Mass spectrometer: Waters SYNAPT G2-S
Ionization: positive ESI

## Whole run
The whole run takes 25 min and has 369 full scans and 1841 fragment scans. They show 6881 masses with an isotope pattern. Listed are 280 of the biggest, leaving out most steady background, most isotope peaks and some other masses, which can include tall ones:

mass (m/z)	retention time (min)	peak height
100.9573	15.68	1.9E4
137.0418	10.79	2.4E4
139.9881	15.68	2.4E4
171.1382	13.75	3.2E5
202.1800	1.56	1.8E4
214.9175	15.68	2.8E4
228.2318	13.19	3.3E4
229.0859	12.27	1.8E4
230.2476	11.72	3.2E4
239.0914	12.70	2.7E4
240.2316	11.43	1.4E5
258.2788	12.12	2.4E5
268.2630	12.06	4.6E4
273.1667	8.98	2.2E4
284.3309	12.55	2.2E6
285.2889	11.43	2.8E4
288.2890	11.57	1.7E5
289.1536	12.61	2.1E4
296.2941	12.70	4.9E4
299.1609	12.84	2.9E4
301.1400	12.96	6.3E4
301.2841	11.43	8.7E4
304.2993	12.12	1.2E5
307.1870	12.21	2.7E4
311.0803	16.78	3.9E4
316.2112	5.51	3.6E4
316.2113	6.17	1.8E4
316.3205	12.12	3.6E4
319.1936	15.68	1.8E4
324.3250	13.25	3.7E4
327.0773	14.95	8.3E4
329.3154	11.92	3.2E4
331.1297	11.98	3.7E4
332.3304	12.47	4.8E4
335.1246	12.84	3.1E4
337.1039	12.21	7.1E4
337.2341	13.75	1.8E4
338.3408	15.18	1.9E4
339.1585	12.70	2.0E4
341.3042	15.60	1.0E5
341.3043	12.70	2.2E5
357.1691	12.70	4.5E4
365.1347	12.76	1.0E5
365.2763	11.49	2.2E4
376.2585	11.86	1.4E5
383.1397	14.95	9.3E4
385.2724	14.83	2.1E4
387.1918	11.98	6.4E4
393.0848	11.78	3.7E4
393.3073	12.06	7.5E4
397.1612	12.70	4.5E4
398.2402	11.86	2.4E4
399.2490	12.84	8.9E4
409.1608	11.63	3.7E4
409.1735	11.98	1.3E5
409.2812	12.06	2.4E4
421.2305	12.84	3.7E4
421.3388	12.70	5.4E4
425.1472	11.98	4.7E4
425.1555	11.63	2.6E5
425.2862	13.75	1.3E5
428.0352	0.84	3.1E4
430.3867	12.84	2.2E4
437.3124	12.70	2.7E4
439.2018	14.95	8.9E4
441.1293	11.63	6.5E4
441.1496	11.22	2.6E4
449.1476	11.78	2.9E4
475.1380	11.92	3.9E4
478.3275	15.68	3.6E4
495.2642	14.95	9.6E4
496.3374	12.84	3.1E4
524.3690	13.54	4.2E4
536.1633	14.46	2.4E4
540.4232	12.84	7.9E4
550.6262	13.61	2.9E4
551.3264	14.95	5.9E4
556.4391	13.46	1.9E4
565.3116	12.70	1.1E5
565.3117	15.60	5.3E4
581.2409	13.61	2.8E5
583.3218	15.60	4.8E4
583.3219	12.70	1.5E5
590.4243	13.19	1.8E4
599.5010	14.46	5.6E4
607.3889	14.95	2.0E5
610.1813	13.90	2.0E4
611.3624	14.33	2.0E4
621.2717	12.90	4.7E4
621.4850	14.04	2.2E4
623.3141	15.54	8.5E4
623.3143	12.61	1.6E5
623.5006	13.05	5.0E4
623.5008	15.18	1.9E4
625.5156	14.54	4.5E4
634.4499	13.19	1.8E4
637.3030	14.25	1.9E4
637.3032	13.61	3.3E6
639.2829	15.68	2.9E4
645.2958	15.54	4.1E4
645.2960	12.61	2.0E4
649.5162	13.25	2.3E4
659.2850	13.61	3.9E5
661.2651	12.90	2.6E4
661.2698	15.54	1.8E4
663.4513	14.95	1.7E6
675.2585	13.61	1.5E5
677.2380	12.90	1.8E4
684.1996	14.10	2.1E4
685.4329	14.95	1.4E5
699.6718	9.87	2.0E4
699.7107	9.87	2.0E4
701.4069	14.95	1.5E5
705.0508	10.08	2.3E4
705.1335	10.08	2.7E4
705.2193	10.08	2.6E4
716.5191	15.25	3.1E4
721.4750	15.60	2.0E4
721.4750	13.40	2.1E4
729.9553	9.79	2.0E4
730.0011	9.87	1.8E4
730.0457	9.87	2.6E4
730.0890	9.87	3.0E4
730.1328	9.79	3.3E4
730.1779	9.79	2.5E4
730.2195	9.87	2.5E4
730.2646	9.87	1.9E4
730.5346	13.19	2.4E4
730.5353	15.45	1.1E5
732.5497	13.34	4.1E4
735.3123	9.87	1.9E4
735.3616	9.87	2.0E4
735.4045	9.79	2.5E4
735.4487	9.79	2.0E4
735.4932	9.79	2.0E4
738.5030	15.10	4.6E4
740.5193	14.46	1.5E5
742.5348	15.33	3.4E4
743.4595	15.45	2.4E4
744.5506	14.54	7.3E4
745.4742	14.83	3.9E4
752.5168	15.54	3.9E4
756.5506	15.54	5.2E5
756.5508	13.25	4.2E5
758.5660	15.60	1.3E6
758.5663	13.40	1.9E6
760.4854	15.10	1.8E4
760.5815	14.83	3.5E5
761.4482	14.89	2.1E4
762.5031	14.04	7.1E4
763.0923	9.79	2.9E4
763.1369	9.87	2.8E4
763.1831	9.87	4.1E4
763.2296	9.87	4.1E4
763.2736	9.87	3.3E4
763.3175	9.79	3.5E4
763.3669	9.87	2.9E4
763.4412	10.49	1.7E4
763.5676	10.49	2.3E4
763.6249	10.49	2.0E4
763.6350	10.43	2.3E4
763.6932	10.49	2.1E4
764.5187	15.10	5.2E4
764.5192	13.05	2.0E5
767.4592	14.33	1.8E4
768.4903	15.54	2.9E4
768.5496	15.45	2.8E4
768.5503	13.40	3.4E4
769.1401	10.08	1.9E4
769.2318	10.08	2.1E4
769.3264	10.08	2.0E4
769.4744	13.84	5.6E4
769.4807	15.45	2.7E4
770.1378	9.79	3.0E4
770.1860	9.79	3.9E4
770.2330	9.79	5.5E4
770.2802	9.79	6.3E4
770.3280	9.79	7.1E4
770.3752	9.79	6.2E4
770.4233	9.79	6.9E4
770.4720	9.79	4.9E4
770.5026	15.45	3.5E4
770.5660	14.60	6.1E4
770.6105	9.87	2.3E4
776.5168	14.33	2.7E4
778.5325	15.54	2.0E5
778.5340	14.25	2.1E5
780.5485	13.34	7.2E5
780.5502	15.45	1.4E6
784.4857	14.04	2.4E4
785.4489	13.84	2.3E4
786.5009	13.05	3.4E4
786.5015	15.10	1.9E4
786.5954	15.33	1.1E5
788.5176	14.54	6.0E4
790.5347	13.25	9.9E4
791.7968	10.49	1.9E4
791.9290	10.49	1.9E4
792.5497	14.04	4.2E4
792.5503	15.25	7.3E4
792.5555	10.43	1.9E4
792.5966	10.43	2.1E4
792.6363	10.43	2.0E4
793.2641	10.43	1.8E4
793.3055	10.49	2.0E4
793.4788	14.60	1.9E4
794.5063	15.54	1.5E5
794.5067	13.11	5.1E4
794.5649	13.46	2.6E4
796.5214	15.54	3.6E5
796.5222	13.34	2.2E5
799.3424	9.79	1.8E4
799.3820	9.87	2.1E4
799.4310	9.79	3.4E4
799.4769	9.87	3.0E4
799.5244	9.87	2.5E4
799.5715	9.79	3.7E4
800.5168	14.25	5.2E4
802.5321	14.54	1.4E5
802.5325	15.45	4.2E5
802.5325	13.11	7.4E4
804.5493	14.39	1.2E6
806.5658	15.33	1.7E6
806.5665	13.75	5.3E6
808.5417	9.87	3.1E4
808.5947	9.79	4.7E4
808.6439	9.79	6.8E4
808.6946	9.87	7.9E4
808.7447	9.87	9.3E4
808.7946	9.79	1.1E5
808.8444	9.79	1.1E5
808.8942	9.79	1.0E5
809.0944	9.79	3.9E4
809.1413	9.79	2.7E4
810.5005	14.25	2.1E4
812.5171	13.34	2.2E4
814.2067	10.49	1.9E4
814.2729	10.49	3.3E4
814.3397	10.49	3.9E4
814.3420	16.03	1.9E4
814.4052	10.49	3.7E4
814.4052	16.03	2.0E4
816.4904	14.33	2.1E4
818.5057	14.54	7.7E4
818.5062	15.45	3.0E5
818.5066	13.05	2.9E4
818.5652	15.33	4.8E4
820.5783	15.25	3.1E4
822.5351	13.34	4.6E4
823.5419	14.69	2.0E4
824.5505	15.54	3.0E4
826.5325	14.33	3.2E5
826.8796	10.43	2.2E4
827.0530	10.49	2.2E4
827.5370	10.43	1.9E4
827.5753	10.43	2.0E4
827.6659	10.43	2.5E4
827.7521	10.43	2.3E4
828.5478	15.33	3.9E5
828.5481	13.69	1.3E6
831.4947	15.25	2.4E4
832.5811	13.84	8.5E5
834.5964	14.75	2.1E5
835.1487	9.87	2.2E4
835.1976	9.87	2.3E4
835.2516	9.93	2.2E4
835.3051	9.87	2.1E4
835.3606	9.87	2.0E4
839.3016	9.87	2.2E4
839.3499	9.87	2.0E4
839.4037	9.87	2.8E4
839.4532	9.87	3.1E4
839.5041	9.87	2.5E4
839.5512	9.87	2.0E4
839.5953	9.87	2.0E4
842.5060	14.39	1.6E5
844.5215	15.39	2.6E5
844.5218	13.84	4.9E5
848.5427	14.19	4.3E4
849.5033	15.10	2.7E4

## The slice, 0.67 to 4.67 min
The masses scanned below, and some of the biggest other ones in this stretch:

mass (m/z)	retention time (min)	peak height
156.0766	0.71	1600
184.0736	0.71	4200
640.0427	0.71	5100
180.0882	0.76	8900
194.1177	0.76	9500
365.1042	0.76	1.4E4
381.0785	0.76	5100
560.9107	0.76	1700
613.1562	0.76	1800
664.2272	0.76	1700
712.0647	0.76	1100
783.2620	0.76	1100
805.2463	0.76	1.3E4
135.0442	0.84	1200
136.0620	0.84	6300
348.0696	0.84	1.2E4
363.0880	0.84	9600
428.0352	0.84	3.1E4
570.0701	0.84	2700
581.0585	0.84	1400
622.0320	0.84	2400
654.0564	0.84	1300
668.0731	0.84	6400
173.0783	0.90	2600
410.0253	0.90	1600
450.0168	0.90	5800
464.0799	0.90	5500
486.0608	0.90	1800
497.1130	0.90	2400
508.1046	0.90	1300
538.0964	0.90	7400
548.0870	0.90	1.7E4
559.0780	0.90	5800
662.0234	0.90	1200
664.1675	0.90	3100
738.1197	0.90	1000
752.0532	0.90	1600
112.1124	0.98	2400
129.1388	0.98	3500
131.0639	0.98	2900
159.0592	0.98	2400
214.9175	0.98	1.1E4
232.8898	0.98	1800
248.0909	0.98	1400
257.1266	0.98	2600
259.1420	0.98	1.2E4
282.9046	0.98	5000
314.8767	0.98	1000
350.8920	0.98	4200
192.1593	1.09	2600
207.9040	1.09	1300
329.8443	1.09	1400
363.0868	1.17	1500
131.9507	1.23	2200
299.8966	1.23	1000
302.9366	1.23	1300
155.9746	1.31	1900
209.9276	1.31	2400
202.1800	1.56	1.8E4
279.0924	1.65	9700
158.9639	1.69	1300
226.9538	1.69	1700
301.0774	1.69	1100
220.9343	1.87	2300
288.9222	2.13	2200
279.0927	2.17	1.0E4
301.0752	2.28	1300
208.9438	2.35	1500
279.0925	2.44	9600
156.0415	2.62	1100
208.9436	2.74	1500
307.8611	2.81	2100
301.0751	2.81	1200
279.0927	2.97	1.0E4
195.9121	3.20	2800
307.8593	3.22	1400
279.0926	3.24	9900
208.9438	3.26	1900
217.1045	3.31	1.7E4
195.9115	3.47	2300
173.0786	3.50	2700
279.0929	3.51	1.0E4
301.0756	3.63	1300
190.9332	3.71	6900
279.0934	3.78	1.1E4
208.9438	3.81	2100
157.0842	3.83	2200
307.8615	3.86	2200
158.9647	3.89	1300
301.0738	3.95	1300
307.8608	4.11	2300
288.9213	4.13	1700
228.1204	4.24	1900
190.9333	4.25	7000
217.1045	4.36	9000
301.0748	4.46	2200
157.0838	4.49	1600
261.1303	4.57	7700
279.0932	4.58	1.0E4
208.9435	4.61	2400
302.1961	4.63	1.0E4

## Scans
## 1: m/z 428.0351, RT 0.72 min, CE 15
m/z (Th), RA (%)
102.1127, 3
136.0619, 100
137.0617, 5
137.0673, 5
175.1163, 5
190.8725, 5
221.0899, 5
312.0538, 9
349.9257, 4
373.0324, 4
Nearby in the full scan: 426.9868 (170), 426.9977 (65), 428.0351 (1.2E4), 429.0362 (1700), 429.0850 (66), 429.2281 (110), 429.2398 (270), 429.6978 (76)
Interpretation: The ion is C10H16N5O10P2+. Estimated probability 0.98.
Peaks: 136.0619 C5H6N5+
Possible structures for C10H15N5O10P2 [M+H]+ (probability): adenosine-2'-5'-diphosphate, Nc1ncnc2c1ncn2C1OC(COP(=O)(O)O)C(O)C1OP(=O)(O)O, p=7%; Adenosine 3',5'-diphosphate, Nc1ncnc2c1ncn2C1OC(COP(=O)(O)O)C(OP(=O)(O)O)C1O, p=4%; Adenosine 5'-diphosphate, Nc1ncnc2c1ncn2C1OC(COP(=O)(O)OP(=O)(O)O)C(O)C1O, p=3%; other, p=86%

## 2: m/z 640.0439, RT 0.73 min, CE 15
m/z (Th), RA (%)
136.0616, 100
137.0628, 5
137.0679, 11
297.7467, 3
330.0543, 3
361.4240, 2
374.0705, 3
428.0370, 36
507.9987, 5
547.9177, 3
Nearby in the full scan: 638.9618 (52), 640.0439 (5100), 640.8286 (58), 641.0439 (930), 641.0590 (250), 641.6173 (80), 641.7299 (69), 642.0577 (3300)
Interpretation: [M+H]+ of C15H24N5O17P3; a weak lead is Nc1ncnc2c1ncn2C1OC(COP(=O)(O)OP(=O)(O)OCC(O)C(O)C(O)C=O)C(O)C1OP(=O)(O)O or something close to it. Estimated probability 0.52. Class: Purine nucleotides.
Peaks: 136.0616 C5H6N5+
Possible structures for C15H24N5O17P3 [M+H]+ (probability): Nc1ncnc2c1ncn2C1OC(COP(=O)(O)OP(=O)(O)OCC(O)C(O)C(O)C=O)C(O)C1OP(=O)(O)O, p=13%; Nc1ncnc2c1ncn2C1OC(COP(=O)(O)OP(=O)(O)OCC2OC(O)C(O)C2O)C(O)C1OP(=O)(O)O, p=5%; ADP-ribose 2'-phosphate, Nc1ncnc2c1ncn2C1OC(COP(=O)(O)OP(=O)(O)OC2OC(CO)C(O)C2O)C(O)C1OP(=O)(O)O, p=3%; other, p=79%

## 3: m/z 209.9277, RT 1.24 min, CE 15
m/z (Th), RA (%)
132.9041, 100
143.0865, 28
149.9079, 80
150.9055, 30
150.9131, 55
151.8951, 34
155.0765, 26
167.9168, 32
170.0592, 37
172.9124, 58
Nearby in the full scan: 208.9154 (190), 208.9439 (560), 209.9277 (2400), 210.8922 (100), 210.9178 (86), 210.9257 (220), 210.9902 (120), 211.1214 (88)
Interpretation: Losses from the precursor: C2H2O to 167.9168, C2H4O2 to 149.9079.

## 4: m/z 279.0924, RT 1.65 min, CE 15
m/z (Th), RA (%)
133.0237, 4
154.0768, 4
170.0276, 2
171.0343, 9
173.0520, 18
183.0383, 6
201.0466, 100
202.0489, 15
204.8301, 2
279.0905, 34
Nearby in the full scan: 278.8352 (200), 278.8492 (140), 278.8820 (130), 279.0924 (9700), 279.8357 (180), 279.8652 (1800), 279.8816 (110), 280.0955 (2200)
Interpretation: Tentatively Triphenylphosphine oxide, O=P(c1ccccc1)(c1ccccc1)c1ccccc1 (C18H15OP, [M+H]+). Estimated probability 0.70. Class: Benzene and substituted derivatives. This scan alone may not settle the call.
Peaks: 201.0466 C12H10OP+ (loss of C6H6); 279.0905 C18H16OP+ precursor
Possible structures for C18H15OP [M+H]+ (probability): Triphenylphosphine oxide, O=P(c1ccccc1)(c1ccccc1)c1ccccc1, p=70%; other, p=30%

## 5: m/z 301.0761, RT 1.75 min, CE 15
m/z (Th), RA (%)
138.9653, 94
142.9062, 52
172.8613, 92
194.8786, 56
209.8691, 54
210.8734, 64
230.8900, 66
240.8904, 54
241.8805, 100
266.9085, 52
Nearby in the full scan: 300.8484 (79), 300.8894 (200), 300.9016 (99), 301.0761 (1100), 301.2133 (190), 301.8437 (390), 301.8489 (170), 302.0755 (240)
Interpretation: Tentative composition C18H15NaOP+. This ion alone may not settle the call. Some main peaks are unassigned, so the spectrum may be mixed.

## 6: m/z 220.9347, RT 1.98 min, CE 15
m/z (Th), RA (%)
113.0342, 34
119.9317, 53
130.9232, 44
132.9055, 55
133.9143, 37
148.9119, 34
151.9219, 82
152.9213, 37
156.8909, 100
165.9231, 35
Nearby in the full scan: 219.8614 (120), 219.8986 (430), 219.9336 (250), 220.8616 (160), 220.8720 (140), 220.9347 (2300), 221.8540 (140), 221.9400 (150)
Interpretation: Not annotated.

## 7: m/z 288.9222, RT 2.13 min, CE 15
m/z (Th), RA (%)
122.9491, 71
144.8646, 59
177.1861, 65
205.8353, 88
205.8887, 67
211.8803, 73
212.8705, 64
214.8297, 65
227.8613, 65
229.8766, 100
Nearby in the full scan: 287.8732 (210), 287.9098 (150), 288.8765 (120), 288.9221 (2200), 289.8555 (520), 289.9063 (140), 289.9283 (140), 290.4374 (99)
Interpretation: No confident match or formula.

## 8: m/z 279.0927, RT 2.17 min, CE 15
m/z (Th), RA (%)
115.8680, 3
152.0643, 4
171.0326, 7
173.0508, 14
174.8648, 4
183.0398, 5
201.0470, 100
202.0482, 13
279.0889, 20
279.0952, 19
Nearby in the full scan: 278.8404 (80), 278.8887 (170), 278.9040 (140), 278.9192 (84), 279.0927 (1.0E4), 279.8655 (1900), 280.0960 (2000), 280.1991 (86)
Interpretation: Tentatively Triphenylphosphine oxide, O=P(c1ccccc1)(c1ccccc1)c1ccccc1 (C18H15OP, [M+H]+). Estimated probability 0.58. Class: Benzene and substituted derivatives. This scan alone may not settle the call.
Peaks: 201.0470 C12H10OP+ (loss of C6H6); 279.0952 C18H16OP+ precursor
Possible structures for C18H15OP [M+H]+ (probability): Triphenylphosphine oxide, O=P(c1ccccc1)(c1ccccc1)c1ccccc1, p=58%; 2-diphenylphosphanylphenol, Oc1ccccc1P(c1ccccc1)c1ccccc1, p=4%; 4-diphenylphosphanylphenol, Oc1ccc(P(c2ccccc2)c2ccccc2)cc1, p=3%; other, p=35%

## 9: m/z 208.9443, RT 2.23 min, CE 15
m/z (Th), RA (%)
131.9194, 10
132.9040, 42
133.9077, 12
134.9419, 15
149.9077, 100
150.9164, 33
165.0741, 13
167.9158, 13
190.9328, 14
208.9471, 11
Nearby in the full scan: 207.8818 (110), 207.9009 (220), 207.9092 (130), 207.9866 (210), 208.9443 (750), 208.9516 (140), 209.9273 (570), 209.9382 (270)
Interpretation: Likely inorganic or metal-containing ion. Estimated probability 0.80. The spectrum may be mixed.

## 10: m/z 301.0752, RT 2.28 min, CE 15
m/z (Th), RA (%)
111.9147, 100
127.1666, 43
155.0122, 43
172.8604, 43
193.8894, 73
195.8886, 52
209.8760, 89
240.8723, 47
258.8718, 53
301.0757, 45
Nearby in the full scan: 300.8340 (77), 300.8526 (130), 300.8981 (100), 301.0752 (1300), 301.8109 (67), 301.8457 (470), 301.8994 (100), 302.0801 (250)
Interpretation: The ion is C18H15NaOP+. This ion alone may not settle the call. Some main peaks are unassigned, so the spectrum may be mixed.

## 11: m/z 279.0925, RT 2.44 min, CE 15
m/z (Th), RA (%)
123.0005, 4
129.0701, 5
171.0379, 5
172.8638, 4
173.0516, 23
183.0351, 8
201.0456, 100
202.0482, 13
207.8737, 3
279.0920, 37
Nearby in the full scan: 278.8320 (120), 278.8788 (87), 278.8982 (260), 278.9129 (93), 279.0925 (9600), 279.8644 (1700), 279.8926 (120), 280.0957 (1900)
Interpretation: Tentatively Triphenylphosphine oxide, O=P(c1ccccc1)(c1ccccc1)c1ccccc1 (C18H15OP, [M+H]+). Estimated probability 0.70. Class: Benzene and substituted derivatives. This scan alone may not settle the call.
Peaks: 201.0456 C12H10OP+ (loss of C6H6); 279.0920 C18H16OP+ precursor
Possible structures for C18H15OP [M+H]+ (probability): Triphenylphosphine oxide, O=P(c1ccccc1)(c1ccccc1)c1ccccc1, p=70%; other, p=30%

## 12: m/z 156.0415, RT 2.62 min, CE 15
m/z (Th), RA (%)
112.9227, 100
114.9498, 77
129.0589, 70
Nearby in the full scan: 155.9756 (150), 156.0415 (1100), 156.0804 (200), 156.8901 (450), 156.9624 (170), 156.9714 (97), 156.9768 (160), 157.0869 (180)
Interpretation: Tentative composition C5H11KNO2+. This ion alone may not settle the call. Some main peaks are unassigned, so the spectrum may be mixed.

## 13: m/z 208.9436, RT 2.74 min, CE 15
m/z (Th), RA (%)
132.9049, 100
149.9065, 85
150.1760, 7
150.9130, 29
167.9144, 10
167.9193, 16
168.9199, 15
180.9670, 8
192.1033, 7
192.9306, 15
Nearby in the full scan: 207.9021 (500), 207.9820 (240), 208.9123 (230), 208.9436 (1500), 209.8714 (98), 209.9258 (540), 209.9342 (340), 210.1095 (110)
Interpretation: Likely inorganic or metal-containing ion. Estimated probability 0.80.

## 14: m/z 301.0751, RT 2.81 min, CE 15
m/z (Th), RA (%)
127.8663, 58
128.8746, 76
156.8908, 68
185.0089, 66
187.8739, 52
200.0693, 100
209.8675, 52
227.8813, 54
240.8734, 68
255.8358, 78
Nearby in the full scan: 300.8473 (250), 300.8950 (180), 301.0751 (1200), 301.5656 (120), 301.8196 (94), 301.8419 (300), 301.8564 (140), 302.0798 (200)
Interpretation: The ion is C18H15NaOP+. This ion alone may not settle the call. Some main peaks are unassigned, so the spectrum may be mixed. The spectrum may be mixed.

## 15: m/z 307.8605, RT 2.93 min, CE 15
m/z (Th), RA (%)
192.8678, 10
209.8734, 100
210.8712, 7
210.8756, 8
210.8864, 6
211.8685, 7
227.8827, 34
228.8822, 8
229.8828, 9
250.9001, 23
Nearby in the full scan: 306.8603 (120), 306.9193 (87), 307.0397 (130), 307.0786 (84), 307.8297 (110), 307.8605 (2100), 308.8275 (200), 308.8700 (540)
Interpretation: Likely inorganic or metal-containing ion. Estimated probability 0.80.

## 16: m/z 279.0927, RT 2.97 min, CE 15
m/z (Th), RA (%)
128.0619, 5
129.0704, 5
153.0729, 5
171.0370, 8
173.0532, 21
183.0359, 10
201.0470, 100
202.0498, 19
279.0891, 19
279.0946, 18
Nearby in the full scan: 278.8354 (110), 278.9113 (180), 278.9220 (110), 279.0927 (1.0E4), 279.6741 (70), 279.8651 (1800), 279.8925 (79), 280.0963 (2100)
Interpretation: Tentatively Triphenylphosphine oxide, O=P(c1ccccc1)(c1ccccc1)c1ccccc1 (C18H15OP, [M+H]+). Estimated probability 0.70. Class: Benzene and substituted derivatives. This scan alone may not settle the call.
Peaks: 201.0470 C12H10OP+ (loss of C6H6); 279.0946 C18H16OP+ precursor
Possible structures for C18H15OP [M+H]+ (probability): Triphenylphosphine oxide, O=P(c1ccccc1)(c1ccccc1)c1ccccc1, p=70%; other, p=30%

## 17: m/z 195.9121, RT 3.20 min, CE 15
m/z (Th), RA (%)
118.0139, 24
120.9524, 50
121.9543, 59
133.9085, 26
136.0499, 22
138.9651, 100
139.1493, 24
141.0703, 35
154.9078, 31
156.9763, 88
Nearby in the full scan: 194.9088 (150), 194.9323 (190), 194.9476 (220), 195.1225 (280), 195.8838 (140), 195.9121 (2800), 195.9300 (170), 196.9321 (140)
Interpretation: Unknown.

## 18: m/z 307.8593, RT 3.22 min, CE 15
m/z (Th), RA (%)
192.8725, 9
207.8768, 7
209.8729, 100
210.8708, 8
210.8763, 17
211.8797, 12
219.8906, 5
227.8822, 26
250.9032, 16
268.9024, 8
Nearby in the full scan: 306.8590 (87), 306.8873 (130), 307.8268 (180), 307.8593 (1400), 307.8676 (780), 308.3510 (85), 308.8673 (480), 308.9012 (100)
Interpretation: Likely inorganic or metal-containing ion. Estimated probability 0.80. The spectrum may be mixed.

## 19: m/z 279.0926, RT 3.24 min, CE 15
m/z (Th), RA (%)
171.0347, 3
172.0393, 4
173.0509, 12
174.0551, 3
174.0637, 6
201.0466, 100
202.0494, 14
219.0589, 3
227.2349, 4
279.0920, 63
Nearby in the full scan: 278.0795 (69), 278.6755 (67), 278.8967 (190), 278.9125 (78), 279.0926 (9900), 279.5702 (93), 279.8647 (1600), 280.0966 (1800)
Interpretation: Tentatively Triphenylphosphine oxide, O=P(c1ccccc1)(c1ccccc1)c1ccccc1 (C18H15OP, [M+H]+). Estimated probability 0.70. Class: Benzene and substituted derivatives. This scan alone may not settle the call.
Peaks: 201.0466 C12H10OP+ (loss of C6H6); 279.0920 C18H16OP+ precursor
Possible structures for C18H15OP [M+H]+ (probability): Triphenylphosphine oxide, O=P(c1ccccc1)(c1ccccc1)c1ccccc1, p=70%; other, p=30%

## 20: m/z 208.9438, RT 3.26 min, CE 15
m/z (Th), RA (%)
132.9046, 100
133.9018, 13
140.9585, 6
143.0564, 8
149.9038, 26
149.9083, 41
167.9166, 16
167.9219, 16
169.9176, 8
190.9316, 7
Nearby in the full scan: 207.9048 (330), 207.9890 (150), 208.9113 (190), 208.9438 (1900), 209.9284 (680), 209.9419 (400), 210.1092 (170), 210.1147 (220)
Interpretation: Likely inorganic or metal-containing ion. Estimated probability 0.80.

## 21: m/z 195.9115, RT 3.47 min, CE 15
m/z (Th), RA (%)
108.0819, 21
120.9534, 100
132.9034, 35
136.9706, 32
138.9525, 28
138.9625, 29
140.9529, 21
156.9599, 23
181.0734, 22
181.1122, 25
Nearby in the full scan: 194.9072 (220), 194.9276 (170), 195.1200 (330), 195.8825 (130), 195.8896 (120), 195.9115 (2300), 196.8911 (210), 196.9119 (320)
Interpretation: Unknown.

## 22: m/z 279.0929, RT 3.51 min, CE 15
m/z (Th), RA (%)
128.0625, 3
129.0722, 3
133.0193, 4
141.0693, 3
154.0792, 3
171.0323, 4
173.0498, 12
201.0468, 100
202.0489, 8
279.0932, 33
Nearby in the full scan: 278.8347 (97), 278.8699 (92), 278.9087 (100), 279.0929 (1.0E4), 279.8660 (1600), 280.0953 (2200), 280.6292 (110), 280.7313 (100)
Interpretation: Tentatively Triphenylphosphine oxide, O=P(c1ccccc1)(c1ccccc1)c1ccccc1 (C18H15OP, [M+H]+). Estimated probability 0.58. Class: Benzene and substituted derivatives. This scan alone may not settle the call.
Peaks: 201.0468 C12H10OP+ (loss of C6H6); 279.0932 C18H16OP+ precursor
Possible structures for C18H15OP [M+H]+ (probability): Triphenylphosphine oxide, O=P(c1ccccc1)(c1ccccc1)c1ccccc1, p=58%; other, p=42%

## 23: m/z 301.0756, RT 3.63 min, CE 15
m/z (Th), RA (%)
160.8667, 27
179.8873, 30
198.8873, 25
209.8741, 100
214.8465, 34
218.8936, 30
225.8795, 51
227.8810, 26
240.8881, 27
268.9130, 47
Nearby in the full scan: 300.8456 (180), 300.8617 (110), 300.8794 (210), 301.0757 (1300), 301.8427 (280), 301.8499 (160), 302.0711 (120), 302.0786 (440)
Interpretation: Tentative composition C18H15NaOP+. This ion alone may not settle the call. Some main peaks are unassigned, so the spectrum may be mixed. The spectrum may be mixed.

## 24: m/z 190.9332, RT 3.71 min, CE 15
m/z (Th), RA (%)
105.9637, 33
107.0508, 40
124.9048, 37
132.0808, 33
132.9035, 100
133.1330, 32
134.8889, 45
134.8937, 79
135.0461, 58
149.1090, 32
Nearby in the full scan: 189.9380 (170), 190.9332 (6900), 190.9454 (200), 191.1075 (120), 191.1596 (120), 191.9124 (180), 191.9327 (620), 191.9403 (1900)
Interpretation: Unknown.

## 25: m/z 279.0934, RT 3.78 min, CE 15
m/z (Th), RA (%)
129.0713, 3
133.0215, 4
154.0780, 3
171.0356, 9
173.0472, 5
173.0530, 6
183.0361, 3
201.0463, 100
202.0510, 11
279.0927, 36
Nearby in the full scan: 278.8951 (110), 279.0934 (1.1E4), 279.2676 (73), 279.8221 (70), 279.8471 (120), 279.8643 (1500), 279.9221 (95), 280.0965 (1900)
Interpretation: Tentatively Triphenylphosphine oxide, O=P(c1ccccc1)(c1ccccc1)c1ccccc1 (C18H15OP, [M+H]+). Estimated probability 0.54. Class: Benzene and substituted derivatives. This scan alone may not settle the call.
Peaks: 201.0463 C12H10OP+ (loss of C6H6); 279.0927 C18H16OP+ precursor
Possible structures for C18H15OP [M+H]+ (probability): Triphenylphosphine oxide, O=P(c1ccccc1)(c1ccccc1)c1ccccc1, p=54%; other, p=46%

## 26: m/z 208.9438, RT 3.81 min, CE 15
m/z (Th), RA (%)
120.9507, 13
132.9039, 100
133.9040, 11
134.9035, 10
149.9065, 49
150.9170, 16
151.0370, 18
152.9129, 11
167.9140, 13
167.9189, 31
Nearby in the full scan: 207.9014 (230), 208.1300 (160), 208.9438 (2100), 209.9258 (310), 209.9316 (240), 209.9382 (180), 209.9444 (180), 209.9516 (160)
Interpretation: Likely inorganic or metal-containing ion. This scan alone may not settle the call. Estimated probability 0.78.

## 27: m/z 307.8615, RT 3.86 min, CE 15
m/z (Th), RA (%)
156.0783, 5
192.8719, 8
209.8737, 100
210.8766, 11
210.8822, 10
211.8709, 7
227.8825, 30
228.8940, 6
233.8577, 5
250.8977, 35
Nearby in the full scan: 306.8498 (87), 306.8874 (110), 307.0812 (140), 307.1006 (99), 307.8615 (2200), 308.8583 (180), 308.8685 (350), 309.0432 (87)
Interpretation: Likely inorganic or metal-containing ion. Estimated probability 0.80.

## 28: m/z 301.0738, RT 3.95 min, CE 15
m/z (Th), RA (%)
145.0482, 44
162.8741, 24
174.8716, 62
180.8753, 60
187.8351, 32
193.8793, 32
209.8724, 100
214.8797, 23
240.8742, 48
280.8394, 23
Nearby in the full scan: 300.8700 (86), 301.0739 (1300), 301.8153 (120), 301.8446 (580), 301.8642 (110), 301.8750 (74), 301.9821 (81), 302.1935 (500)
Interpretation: Tentative composition C18H15NaOP+. This ion alone may not settle the call. Some main peaks are unassigned, so the spectrum may be mixed.

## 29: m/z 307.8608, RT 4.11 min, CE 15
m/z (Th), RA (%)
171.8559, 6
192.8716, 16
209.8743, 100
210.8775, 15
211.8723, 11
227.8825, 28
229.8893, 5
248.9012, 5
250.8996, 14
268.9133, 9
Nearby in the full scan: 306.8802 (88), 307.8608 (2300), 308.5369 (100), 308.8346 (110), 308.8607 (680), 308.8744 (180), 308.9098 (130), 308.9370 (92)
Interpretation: Likely inorganic or metal-containing ion. Estimated probability 0.80.

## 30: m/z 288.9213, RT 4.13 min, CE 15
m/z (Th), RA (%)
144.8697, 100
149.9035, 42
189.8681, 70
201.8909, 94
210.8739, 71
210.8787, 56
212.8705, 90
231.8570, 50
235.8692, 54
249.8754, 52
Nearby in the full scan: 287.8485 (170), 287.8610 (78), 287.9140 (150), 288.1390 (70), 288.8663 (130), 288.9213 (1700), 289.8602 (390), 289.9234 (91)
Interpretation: Losses from the precursor: C6H6 to 210.8739.

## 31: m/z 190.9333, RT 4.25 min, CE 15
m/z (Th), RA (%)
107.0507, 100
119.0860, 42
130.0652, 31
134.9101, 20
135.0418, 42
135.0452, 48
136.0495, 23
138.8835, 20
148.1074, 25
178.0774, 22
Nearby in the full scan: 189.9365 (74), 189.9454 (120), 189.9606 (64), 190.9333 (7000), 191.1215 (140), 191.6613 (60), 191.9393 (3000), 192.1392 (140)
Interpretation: Unassigned.

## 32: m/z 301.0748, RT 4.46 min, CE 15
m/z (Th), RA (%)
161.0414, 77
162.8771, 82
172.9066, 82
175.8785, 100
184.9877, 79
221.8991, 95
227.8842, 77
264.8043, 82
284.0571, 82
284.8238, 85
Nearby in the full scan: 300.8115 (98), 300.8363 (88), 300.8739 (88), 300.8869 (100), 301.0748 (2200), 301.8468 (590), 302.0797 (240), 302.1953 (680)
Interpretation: The ion is C18H15NaOP+. This ion alone may not settle the call. Some main peaks are unassigned, so the spectrum may be mixed.

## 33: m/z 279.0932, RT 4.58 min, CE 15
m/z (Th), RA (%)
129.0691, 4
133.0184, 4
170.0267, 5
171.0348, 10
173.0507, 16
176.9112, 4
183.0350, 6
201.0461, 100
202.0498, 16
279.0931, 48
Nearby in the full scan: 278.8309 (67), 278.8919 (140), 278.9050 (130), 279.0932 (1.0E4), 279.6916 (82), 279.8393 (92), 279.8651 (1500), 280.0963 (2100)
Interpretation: Tentatively Triphenylphosphine oxide, O=P(c1ccccc1)(c1ccccc1)c1ccccc1 (C18H15OP, [M+H]+). Estimated probability 0.70. Class: Benzene and substituted derivatives.
Peaks: 201.0461 C12H10OP+ (loss of C6H6); 279.0931 C18H16OP+ precursor
Possible structures for C18H15OP [M+H]+ (probability): Triphenylphosphine oxide, O=P(c1ccccc1)(c1ccccc1)c1ccccc1, p=70%; other, p=30%

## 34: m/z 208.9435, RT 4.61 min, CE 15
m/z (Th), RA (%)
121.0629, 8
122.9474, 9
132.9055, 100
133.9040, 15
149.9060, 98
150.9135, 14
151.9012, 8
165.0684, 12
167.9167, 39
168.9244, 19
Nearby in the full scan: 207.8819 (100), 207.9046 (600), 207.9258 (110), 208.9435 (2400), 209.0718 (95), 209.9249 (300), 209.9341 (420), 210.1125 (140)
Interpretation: Likely inorganic or metal-containing ion. Estimated probability 0.80.

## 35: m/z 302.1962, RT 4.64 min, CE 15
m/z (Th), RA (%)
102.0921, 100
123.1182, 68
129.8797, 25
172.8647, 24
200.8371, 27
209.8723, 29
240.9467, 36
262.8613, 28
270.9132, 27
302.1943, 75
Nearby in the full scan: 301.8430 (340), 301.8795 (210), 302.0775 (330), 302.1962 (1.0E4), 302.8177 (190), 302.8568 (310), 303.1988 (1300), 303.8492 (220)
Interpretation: Tentative composition C15H28NO5+. Some main peaks are unassigned, so the spectrum may be mixed.

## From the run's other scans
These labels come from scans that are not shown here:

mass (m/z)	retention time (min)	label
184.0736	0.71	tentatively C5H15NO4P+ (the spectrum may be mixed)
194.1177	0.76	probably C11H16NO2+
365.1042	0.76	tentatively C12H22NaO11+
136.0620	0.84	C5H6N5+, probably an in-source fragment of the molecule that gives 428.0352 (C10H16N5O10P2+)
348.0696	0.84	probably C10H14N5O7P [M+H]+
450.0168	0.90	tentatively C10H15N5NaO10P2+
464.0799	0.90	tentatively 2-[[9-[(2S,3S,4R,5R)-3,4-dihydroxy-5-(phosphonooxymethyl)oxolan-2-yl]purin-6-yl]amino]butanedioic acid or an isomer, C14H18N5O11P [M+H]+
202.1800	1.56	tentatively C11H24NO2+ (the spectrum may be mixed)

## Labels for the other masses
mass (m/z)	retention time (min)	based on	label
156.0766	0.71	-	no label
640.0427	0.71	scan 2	tentatively Nc1ncnc2c1ncn2C1OC(COP(=O)(O)OP(=O)(O)OCC(O)C(O)C(O)C=O)C(O)C1OP(=O)(O)O or an isomer, C15H24N5O17P3 [M+H]+
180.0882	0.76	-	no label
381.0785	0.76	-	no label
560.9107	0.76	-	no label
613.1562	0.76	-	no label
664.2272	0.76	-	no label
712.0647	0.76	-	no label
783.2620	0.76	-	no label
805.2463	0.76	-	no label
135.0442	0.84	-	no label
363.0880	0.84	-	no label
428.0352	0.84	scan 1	C10H16N5O10P2+
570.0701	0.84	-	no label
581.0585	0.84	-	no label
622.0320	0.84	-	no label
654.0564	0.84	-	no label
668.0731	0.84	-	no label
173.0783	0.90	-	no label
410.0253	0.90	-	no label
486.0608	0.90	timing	probably [M+Na]+ of the molecule that gives 464.0799 (C14H18N5O11P)
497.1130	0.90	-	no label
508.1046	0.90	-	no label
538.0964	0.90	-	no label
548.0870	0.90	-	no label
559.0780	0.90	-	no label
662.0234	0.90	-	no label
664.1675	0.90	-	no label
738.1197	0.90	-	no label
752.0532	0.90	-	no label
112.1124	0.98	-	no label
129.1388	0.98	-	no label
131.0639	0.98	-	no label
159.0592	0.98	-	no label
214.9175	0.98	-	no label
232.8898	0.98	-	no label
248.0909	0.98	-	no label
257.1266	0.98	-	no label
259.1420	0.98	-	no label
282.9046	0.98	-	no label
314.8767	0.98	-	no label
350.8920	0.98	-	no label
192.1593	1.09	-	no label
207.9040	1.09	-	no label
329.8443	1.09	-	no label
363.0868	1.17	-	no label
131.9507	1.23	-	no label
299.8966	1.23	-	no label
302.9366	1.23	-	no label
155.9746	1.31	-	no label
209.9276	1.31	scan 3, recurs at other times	no label (perhaps background, or a peak's tail)
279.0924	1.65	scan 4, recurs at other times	tentatively Triphenylphosphine oxide, C18H15OP [M+H]+, usually a lab contaminant (perhaps background, or a peak's tail)
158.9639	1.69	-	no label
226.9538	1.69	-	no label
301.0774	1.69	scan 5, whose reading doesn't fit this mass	no label
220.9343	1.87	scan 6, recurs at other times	no label (perhaps background, or a peak's tail)
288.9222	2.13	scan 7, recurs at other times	no label (perhaps background, or a peak's tail)
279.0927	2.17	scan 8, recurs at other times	tentatively Triphenylphosphine oxide, C18H15OP [M+H]+, usually a lab contaminant (perhaps background, or a peak's tail)
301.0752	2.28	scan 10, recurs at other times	probably C18H15NaOP+ (the spectrum may be mixed) (perhaps background, or a peak's tail)
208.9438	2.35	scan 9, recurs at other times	probably an inorganic or metal-containing ion (perhaps background, or a peak's tail)
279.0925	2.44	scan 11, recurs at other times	tentatively Triphenylphosphine oxide, C18H15OP [M+H]+, usually a lab contaminant (perhaps background, or a peak's tail)
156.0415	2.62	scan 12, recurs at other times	tentatively C5H11KNO2+ (the spectrum may be mixed) (perhaps background, or a peak's tail)
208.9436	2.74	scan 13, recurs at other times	probably an inorganic or metal-containing ion (perhaps background, or a peak's tail)
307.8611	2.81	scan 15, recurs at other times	probably an inorganic or metal-containing ion (perhaps background, or a peak's tail)
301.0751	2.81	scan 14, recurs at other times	probably C18H15NaOP+ (the spectrum may be mixed) (perhaps background, or a peak's tail)
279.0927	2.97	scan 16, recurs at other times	tentatively Triphenylphosphine oxide, C18H15OP [M+H]+, usually a lab contaminant (perhaps background, or a peak's tail)
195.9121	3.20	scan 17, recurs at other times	no label (perhaps background, or a peak's tail)
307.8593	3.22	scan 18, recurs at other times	probably an inorganic or metal-containing ion (perhaps background, or a peak's tail)
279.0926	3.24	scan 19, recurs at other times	tentatively Triphenylphosphine oxide, C18H15OP [M+H]+, usually a lab contaminant (perhaps background, or a peak's tail)
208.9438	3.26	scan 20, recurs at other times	probably an inorganic or metal-containing ion (perhaps background, or a peak's tail)
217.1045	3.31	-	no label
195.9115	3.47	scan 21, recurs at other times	no label (perhaps background, or a peak's tail)
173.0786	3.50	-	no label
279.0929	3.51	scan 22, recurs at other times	tentatively Triphenylphosphine oxide, C18H15OP [M+H]+, usually a lab contaminant (perhaps background, or a peak's tail)
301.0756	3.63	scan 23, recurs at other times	tentatively C18H15NaOP+ (the spectrum may be mixed) (perhaps background, or a peak's tail)
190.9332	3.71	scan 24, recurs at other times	no label (perhaps background, or a peak's tail)
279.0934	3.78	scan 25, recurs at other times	tentatively Triphenylphosphine oxide, C18H15OP [M+H]+, usually a lab contaminant (perhaps background, or a peak's tail)
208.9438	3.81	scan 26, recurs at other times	probably an inorganic or metal-containing ion (perhaps background, or a peak's tail)
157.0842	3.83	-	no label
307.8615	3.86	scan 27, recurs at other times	probably an inorganic or metal-containing ion (perhaps background, or a peak's tail)
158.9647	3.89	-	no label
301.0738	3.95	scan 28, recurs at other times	tentatively C18H15NaOP+ (the spectrum may be mixed) (perhaps background, or a peak's tail)
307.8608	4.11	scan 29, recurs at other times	probably an inorganic or metal-containing ion (perhaps background, or a peak's tail)
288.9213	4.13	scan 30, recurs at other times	no label (perhaps background, or a peak's tail)
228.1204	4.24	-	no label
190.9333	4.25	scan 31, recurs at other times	no label (perhaps background, or a peak's tail)
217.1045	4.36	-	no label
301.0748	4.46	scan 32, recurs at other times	probably C18H15NaOP+ (the spectrum may be mixed) (perhaps background, or a peak's tail)
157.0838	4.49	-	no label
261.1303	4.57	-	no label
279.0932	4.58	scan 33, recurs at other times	tentatively Triphenylphosphine oxide, C18H15OP [M+H]+, usually a lab contaminant (perhaps background, or a peak's tail)
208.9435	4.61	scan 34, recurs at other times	probably an inorganic or metal-containing ion (perhaps background, or a peak's tail)
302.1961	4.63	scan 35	tentatively C15H28NO5+ (the spectrum may be mixed)

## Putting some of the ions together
- At 0.90 min, 2 masses probably come from one molecule, tentatively 2-[[9-[(2S,3S,4R,5R)-3,4-dihydroxy-5-(phosphonooxymethyl)oxolan-2-yl]purin-6-yl]amino]butanedioic acid or an isomer (C14H18N5O11P): 464.0799 [M+H]+ and 486.0608 [M+Na]+.